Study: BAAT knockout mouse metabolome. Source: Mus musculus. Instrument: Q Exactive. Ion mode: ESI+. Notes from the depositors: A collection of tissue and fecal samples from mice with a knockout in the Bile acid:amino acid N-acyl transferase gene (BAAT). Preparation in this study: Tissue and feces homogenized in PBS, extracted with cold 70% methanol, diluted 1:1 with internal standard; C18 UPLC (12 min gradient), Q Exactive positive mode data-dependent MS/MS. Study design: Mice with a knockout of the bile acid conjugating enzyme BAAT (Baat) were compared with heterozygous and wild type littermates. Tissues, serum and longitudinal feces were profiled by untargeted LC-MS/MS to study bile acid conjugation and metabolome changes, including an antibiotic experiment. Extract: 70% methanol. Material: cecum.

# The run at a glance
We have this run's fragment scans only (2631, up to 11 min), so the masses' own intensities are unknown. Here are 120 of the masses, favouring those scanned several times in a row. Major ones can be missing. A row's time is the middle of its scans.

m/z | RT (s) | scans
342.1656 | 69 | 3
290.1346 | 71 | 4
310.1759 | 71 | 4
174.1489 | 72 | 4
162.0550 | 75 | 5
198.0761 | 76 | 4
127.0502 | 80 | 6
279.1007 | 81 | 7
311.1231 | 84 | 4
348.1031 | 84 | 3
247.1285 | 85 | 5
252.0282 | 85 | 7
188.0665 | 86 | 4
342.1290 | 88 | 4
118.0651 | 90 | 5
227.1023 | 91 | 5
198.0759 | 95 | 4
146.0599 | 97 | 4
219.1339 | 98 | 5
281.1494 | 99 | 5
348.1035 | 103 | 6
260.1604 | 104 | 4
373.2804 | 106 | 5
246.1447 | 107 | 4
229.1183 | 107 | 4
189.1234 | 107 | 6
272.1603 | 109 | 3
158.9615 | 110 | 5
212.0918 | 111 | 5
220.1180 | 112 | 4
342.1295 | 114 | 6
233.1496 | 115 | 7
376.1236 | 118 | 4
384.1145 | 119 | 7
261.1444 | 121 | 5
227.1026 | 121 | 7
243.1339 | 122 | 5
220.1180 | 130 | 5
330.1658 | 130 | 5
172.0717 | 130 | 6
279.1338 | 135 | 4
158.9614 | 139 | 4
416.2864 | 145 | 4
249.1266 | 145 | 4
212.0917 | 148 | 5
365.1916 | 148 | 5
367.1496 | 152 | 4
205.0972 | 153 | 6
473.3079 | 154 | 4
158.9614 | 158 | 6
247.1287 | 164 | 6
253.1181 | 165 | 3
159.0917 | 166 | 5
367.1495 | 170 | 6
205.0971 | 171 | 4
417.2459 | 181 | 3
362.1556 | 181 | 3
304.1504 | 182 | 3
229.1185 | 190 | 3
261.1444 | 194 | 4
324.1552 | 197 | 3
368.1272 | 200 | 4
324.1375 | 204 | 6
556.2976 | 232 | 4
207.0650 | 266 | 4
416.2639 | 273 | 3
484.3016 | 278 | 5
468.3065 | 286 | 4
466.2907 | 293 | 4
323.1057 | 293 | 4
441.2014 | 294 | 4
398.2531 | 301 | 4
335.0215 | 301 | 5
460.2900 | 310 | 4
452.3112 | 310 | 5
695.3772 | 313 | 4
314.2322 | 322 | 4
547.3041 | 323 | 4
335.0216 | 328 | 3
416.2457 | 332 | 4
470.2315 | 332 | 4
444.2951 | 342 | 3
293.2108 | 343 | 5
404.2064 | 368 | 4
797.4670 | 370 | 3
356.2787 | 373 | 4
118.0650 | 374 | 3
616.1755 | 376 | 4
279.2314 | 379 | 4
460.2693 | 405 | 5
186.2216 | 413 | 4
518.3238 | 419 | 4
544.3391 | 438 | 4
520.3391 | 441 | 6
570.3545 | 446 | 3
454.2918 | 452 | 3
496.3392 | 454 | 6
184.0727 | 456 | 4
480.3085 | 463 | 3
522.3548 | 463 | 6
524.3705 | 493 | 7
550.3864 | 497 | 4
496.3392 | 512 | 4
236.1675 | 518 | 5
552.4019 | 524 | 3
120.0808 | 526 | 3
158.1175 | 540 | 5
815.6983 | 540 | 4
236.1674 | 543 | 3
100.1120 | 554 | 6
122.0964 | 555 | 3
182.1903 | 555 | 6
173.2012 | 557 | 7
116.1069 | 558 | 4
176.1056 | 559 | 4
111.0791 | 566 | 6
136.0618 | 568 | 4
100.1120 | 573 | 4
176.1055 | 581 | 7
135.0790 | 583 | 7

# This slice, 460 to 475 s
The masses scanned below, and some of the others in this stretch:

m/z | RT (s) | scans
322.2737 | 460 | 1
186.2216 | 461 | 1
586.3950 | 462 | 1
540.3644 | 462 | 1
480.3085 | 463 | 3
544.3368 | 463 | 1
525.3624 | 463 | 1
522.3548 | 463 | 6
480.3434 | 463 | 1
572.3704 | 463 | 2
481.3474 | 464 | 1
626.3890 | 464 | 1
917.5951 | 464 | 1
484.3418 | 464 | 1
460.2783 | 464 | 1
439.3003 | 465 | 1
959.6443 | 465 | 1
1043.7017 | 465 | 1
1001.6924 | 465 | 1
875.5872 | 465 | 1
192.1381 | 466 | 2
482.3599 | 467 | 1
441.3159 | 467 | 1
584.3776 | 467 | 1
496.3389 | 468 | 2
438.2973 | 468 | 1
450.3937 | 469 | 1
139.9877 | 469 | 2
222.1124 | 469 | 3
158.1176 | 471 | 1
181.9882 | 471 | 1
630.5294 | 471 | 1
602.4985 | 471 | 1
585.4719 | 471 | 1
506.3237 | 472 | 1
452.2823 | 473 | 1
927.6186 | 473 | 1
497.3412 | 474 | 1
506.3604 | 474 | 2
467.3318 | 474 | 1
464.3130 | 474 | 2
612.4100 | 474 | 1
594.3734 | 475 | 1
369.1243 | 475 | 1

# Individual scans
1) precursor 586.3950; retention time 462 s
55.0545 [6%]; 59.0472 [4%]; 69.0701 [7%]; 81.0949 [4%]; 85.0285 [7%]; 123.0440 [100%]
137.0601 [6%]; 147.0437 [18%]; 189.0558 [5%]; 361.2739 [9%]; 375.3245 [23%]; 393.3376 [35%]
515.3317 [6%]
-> Composition C31H56NO9+; not identified further. Confidence 0.96.
Fragment ions: 393.3376 = C28H43N+•; 375.3245 = C25H43O2+; 361.2739 = C23H37O3+; 147.0437 = C9H7O2+; 137.0601 = C8H9O2+; 123.0440 = C7H7O2+; 85.0285 = C4H5O2+; 69.0701 = C5H9+; 55.0545 = C4H7+

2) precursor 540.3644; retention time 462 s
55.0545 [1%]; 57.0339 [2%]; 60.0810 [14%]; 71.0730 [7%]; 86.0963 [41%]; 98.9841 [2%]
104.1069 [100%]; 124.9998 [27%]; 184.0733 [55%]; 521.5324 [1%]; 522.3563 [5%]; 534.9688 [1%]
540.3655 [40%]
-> C26H55NO8P+; most likely C26H54NO8P as [M+H]+. No structure assigned. Confidence 0.95. Class: Glycerophospholipids.
Fragment ions: 540.3655 = C26H55NO8P+ precursor; 522.3563 = C26H53NO7P+; 184.0733 = C5H15NO4P+; 124.9998 = C2H6O4P+; 104.1069 = C5H14NO+; 86.0963 = C5H12N+; 60.0810 = C3H10N+

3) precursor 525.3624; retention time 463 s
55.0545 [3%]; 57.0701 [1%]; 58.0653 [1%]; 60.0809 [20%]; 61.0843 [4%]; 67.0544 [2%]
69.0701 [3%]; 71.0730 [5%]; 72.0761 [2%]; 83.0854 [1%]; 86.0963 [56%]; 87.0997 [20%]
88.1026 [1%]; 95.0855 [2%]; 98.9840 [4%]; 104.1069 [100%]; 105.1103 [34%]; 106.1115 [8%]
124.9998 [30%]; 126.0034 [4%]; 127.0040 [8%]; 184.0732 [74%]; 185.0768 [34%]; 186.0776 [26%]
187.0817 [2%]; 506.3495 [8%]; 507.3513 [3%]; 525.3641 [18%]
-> Fragments with one fitting formula: 104.1069 C5H14NO+, 86.0963 C5H12N+, 60.0809 C3H10N+. Possible markers: 104.1069 (choline). Formula: undetermined. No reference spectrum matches.

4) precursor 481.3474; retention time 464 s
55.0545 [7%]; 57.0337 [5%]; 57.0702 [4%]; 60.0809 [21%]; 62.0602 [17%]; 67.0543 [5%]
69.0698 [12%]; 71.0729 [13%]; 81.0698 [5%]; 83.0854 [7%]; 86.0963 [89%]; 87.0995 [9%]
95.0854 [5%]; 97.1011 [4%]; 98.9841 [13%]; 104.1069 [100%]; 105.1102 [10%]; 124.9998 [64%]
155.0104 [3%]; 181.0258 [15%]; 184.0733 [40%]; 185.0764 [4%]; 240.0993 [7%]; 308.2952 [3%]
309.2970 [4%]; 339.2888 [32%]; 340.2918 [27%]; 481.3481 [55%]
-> A weak lead: LPC O-16:1, C24H50NO6P, [M+H]+. The selected precursor is its M+1 isotope peak. Confidence 0.68.

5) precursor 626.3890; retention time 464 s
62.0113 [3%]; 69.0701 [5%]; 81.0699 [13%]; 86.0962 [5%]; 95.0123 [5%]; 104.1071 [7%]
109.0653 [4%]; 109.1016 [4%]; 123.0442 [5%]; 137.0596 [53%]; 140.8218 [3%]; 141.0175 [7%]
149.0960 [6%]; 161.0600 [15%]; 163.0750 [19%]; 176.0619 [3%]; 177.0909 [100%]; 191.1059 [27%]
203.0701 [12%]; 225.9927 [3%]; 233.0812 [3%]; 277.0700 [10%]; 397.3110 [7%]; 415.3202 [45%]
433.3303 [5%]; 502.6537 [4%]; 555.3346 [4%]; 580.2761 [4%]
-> C33H56NO10+; most likely C33H52O10 as [M+NH4]+. No structure assigned. Confidence 0.70.
Fragment ions: 433.3303 = C27H45O4+; 415.3202 = C27H43O3+; 397.3110 = C27H41O2+; 277.0700 = C14H13O6+; 203.0701 = C12H11O3+; 191.1059 = C12H15O2+; 177.0909 = C11H13O2+; 163.0750 = C10H11O2+; 161.0600 = C10H9O2+; 149.0960 = C10H13O+; 141.0175 = C6H5O4+; 137.0596 = C8H9O2+; 123.0442 = C7H7O2+; 95.0123 = C5H3O2+; 81.0699 = C6H9+; 69.0701 = C5H9+

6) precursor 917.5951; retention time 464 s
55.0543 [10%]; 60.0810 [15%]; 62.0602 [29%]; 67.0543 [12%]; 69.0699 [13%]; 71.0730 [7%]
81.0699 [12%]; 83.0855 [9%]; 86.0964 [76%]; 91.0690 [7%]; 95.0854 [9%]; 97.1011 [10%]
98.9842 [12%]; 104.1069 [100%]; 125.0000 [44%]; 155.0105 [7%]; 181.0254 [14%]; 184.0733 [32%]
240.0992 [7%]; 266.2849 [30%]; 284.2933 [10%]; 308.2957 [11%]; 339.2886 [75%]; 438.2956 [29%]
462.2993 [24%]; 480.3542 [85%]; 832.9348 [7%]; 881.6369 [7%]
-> Fragments with one fitting formula: 104.1069 C5H14NO+, 97.1011 C7H13+, 95.0854 C7H11+, 86.0964 C5H12N+, 83.0855 C6H11+, 81.0699 C6H9+, 69.0699 C5H9+, 67.0543 C5H7+, 62.0602 C2H8NO+, 60.0810 C3H10N+, 55.0543 C4H7+. Possible markers: 104.1069 (choline). Formula: undetermined. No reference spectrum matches.

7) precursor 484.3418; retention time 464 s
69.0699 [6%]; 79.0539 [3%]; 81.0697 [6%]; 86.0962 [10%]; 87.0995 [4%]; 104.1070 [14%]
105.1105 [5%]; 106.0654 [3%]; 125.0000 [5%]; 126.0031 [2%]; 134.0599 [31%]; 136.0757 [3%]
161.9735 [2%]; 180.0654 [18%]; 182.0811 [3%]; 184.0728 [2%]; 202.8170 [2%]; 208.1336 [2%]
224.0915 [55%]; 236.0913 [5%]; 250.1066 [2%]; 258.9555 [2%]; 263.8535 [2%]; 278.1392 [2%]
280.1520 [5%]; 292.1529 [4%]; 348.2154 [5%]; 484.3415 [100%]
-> Candidate ion formulas, none certain: C30H46NO4+, score 0.73. If C30H46NO4+: assigned product ions: 278.1392 C15H20NO4+, 250.1066 C13H16NO4+, 236.0913 C12H14NO4+, 224.0915 C11H14NO4+, 208.1336 C12H18NO2+, 182.0811 C9H12NO3+, 180.0654 C9H10NO3+, 136.0757 C8H10NO+, 134.0599 C8H8NO+, 106.0654 C7H8N+, 104.1070 C5H14NO+, 86.0962 C5H12N+, 81.0697 C6H9+, 79.0539 C6H7+, 69.0699 C5H9+. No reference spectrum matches.

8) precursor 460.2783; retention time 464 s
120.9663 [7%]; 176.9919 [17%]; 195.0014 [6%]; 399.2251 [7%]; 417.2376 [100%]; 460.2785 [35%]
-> A weak lead: LPE O-16:1, C21H44NO6P, [M+Na]+. Confidence 0.54.
Fragment ions: 460.2785 = C21H44NNaO6P+ precursor; 417.2376 = C19H39NaO6P+; 176.9919 = C3H7NaO5P+

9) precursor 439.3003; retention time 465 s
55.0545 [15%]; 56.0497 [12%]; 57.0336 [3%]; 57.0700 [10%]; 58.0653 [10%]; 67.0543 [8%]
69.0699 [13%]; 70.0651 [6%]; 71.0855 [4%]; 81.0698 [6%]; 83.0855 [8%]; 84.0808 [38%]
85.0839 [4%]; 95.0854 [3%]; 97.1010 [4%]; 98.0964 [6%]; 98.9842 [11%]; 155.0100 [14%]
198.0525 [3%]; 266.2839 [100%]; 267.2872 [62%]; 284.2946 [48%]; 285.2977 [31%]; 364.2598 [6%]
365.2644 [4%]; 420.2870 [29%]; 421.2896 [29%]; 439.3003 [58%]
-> C21H45NO6P+; most likely C21H44NO6P as [M+H]+. No structure assigned. The selected precursor is its M+1 isotope peak. Confidence 0.76.

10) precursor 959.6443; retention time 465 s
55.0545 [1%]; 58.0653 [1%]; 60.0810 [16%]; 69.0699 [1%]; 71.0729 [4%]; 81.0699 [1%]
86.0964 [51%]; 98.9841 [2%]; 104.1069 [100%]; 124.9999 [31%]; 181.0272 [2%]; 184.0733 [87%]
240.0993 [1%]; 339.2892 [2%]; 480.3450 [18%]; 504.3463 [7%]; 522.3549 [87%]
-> Fragments with one fitting formula: 104.1069 C5H14NO+, 86.0964 C5H12N+, 60.0810 C3H10N+. Possible markers: 104.1069 (choline). Formula: undetermined. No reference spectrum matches.

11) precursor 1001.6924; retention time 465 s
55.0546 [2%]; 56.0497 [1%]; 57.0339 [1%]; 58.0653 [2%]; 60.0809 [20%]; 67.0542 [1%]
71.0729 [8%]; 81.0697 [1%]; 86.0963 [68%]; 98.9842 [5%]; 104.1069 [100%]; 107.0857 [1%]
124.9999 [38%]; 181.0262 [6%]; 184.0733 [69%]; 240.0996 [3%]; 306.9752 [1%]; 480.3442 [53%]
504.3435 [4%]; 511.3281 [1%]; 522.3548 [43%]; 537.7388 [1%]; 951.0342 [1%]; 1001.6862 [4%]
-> Fragments with one fitting formula: 104.1069 C5H14NO+, 86.0963 C5H12N+, 60.0809 C3H10N+. Possible markers: 104.1069 (choline). Formula: undetermined. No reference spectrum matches.

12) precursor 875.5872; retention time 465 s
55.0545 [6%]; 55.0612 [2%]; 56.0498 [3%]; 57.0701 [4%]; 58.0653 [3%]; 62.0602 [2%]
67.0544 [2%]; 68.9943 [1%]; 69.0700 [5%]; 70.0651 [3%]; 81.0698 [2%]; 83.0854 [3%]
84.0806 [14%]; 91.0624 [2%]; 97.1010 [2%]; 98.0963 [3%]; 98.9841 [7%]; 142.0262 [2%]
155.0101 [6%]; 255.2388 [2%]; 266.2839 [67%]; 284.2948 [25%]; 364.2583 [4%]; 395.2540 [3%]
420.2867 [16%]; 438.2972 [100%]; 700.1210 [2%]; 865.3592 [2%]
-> Elutes with scan 8, and the two masses fit one molecule, C21H44NO6P, as [M+Na]+ there and [2M+H]+ here. That would make the ion C42H89N2O12P2+.
Fragment ions: 438.2972 = C21H45NO6P+; 420.2867 = C21H43NO5P+; 284.2948 = C18H38NO+; 266.2839 = C18H36N+; 155.0101 = C3H8O5P+; 98.9841 = H4O4P+; 84.0806 = C5H10N+; 69.0700 = C5H9+; 57.0701 = C4H9+; 55.0545 = C4H7+

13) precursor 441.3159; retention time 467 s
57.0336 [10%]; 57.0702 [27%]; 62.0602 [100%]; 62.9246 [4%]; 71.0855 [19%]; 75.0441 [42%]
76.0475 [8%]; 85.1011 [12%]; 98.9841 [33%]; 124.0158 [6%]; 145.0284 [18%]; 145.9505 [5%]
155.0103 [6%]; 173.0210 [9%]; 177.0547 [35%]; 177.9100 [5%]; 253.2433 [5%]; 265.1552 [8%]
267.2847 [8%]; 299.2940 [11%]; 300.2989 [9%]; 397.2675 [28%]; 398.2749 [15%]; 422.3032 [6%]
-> Fragments with one fitting formula: 85.1011 C6H13+, 75.0441 C3H7O2+, 71.0855 C5H11+, 62.0602 C2H8NO+, 57.0702 C4H9+, 57.0336 C3H5O+. Formula: undetermined. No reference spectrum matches.

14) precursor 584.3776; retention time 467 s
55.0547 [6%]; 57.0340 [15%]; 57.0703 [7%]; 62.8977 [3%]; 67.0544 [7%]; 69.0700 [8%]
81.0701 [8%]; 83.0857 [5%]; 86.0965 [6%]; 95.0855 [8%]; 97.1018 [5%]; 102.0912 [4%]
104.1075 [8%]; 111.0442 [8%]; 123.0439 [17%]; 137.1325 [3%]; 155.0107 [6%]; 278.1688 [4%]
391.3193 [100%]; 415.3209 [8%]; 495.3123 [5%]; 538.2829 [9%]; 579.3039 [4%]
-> C31H54NO9+; most likely C31H50O9 as [M+NH4]+. No structure assigned. Confidence 0.97.
Fragment ions: 415.3209 = C27H43O3+; 391.3193 = C25H43O3+; 123.0439 = C7H7O2+; 111.0442 = C6H7O2+; 97.1018 = C7H13+; 95.0855 = C7H11+; 83.0857 = C6H11+; 81.0701 = C6H9+; 69.0700 = C5H9+; 67.0544 = C5H7+; 57.0703 = C4H9+; 57.0340 = C3H5O+; 55.0547 = C4H7+

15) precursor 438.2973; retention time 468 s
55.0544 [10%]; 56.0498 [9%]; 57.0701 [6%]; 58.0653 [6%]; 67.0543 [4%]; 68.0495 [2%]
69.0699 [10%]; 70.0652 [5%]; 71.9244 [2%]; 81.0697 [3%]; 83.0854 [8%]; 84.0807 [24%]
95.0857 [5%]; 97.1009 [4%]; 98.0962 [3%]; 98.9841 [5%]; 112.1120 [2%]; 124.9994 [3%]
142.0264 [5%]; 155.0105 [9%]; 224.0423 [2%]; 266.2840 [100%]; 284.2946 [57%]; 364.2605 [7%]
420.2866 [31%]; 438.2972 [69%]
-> Appears at about the same time as scan 8, and the two masses fit one molecule, C21H44NO6P, as [M+Na]+ there and [M+H]+ here. Tentative: LPE O-16:1 (C21H44NO6P, [M+H]+). Compound class: ether lysophosphatidylethanolamine.
Fragment ions: 438.2972 = C21H45NO6P+ precursor; 420.2866 = C21H43NO5P+; 364.2605 = C18H39NO4P+; 284.2946 = C18H38NO+; 266.2840 = C18H36N+; 155.0105 = C3H8O5P+; 142.0264 = C2H9NO4P+; 98.9841 = H4O4P+; 98.0962 = C6H12N+; 97.1009 = C7H13+; 95.0857 = C7H11+; 84.0807 = C5H10N+; 83.0854 = C6H11+; 81.0697 = C6H9+

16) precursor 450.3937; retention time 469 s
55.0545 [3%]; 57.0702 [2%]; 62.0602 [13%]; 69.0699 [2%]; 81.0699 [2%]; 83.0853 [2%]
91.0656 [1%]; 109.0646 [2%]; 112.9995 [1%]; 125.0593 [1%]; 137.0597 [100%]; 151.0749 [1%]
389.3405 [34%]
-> Composition C28H52NO3+; not identified further. Confidence 0.93.
Fragment ions: 389.3405 = C26H45O2+; 137.0597 = C8H9O2+; 62.0602 = C2H8NO+

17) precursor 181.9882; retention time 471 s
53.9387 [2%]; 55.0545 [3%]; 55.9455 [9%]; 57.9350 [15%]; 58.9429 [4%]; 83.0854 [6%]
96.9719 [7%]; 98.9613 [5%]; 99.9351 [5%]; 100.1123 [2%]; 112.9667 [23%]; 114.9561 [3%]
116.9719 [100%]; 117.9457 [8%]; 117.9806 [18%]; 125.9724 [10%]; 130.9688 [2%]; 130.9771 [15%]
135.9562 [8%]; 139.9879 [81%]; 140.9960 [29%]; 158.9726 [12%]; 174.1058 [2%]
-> Likely inorganic or metal-containing ion. Confidence 0.80.

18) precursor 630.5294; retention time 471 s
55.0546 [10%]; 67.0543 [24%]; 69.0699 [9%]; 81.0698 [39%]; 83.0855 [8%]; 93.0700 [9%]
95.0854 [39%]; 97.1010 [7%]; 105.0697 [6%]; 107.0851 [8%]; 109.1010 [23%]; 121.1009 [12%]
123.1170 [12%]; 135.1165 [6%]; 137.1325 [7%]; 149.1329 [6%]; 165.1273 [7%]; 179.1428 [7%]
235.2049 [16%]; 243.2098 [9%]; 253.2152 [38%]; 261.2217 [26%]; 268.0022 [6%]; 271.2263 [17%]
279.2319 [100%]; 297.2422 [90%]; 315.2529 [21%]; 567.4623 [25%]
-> Composition C36H72NO7+; not identified further. Confidence 0.93.
Fragment ions: 567.4623 = C34H63O6+; 315.2529 = C18H35O4+; 297.2422 = C18H33O3+; 279.2319 = C18H31O2+; 271.2263 = C16H31O3+; 261.2217 = C18H29O+; 253.2152 = C16H29O2+; 243.2098 = C18H27+; 235.2049 = C16H27O+; 179.1428 = C12H19O+; 165.1273 = C11H17O+; 149.1329 = C11H17+; 137.1325 = C10H17+; 135.1165 = C10H15+; 123.1170 = C9H15+; 121.1009 = C9H13+; 109.1010 = C8H13+; 107.0851 = C8H11+; 105.0697 = C8H9+; 97.1010 = C7H13+; 95.0854 = C7H11+; 93.0700 = C7H9+; 83.0855 = C6H11+; 81.0698 = C6H9+; 69.0699 = C5H9+; 67.0543 = C5H7+; 55.0546 = C4H7+

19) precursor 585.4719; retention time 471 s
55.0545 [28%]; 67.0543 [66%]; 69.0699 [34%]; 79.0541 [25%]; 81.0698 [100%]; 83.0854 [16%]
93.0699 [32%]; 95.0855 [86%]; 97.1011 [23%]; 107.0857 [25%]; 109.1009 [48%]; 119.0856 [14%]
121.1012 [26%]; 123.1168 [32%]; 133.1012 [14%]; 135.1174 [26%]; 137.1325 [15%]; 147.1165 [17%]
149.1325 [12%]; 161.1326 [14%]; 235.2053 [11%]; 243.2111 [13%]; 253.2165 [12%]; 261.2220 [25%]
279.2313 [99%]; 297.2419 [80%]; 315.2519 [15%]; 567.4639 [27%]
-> Tentative composition C34H65O7+.
Fragment ions: 315.2519 = C18H35O4+; 297.2419 = C18H33O3+; 279.2313 = C18H31O2+; 261.2220 = C18H29O+; 253.2165 = C16H29O2+; 243.2111 = C18H27+; 235.2053 = C16H27O+; 161.1326 = C12H17+; 149.1325 = C11H17+; 147.1165 = C11H15+; 137.1325 = C10H17+; 135.1174 = C10H15+; 133.1012 = C10H13+; 123.1168 = C9H15+; 121.1012 = C9H13+; 119.0856 = C9H11+; 109.1009 = C8H13+; 107.0857 = C8H11+; 97.1011 = C7H13+; 95.0855 = C7H11+; 93.0699 = C7H9+; 83.0854 = C6H11+; 81.0698 = C6H9+; 79.0541 = C6H7+; 69.0699 = C5H9+; 67.0543 = C5H7+; 55.0545 = C4H7+

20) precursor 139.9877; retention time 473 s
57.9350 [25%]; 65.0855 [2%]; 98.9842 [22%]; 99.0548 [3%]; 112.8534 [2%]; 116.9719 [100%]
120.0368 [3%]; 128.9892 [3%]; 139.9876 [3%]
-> Likely inorganic or metal-containing ion. Confidence 0.80.

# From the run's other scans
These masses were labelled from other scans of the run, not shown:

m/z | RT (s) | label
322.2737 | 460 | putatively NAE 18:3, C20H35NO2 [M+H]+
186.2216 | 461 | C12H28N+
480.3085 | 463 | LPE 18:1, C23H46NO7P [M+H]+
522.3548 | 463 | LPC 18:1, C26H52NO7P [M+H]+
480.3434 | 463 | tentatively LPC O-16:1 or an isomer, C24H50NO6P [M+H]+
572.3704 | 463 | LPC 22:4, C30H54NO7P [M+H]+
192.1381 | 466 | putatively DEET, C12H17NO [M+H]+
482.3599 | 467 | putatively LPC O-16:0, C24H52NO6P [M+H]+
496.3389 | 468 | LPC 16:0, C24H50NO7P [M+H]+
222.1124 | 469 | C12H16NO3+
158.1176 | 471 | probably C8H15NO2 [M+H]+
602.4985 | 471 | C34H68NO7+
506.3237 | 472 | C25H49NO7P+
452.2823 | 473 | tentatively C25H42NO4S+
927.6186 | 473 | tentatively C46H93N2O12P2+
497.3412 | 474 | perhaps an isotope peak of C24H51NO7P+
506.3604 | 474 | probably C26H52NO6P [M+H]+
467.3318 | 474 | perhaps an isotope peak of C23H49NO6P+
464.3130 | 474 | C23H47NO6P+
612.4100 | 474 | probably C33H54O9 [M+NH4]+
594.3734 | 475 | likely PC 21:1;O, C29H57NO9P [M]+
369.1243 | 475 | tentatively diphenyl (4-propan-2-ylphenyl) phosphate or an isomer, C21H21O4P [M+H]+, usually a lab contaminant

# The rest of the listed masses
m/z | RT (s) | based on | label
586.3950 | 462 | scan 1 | C31H56NO9+
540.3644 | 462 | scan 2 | probably C26H54NO8P [M+H]+
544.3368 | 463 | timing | probably [M+Na]+ of the molecule that gives 522.3548 (LPC 18:1)
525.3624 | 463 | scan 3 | no label
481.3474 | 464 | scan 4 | perhaps an isotope peak of C24H51NO6P+
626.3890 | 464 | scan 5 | probably C33H52O10 [M+NH4]+
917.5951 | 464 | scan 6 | no label
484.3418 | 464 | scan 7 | no label
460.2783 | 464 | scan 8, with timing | probably [M+Na]+ of the molecule that gives 438.2973 (tentatively LPE O-16:1 or an isomer)
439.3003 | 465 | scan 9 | perhaps an isotope peak of C21H45NO6P+
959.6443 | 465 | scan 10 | no label
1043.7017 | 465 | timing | probably [2M+H]+ of the molecule that gives 522.3548 (LPC 18:1)
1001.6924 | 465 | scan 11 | no label
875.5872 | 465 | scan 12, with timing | probably [2M+H]+ of the molecule that gives 438.2973 (tentatively LPE O-16:1 or an isomer)
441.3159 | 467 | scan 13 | no label
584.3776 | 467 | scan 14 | probably C31H50O9 [M+NH4]+
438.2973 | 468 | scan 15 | tentatively LPE O-16:1 or an isomer, C21H44NO6P [M+H]+
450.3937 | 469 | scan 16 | C28H52NO3+
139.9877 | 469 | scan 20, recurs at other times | probably an inorganic or metal-containing ion (perhaps background, or a peak's tail)
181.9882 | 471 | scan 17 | probably an inorganic or metal-containing ion
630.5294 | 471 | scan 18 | C36H72NO7+
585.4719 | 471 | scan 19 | tentatively C34H65O7+

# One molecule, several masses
- At 463 s, 3 masses probably come from one molecule, LPC 18:1 (C26H52NO7P): 522.3548 [M+H]+, 544.3368 [M+Na]+ and 1043.7017 [2M+H]+.
- At 468 s, 3 masses probably come from one molecule, tentatively LPE O-16:1 or an isomer (C21H44NO6P): 438.2973 [M+H]+, 460.2783 [M+Na]+ and 875.5872 [2M+H]+.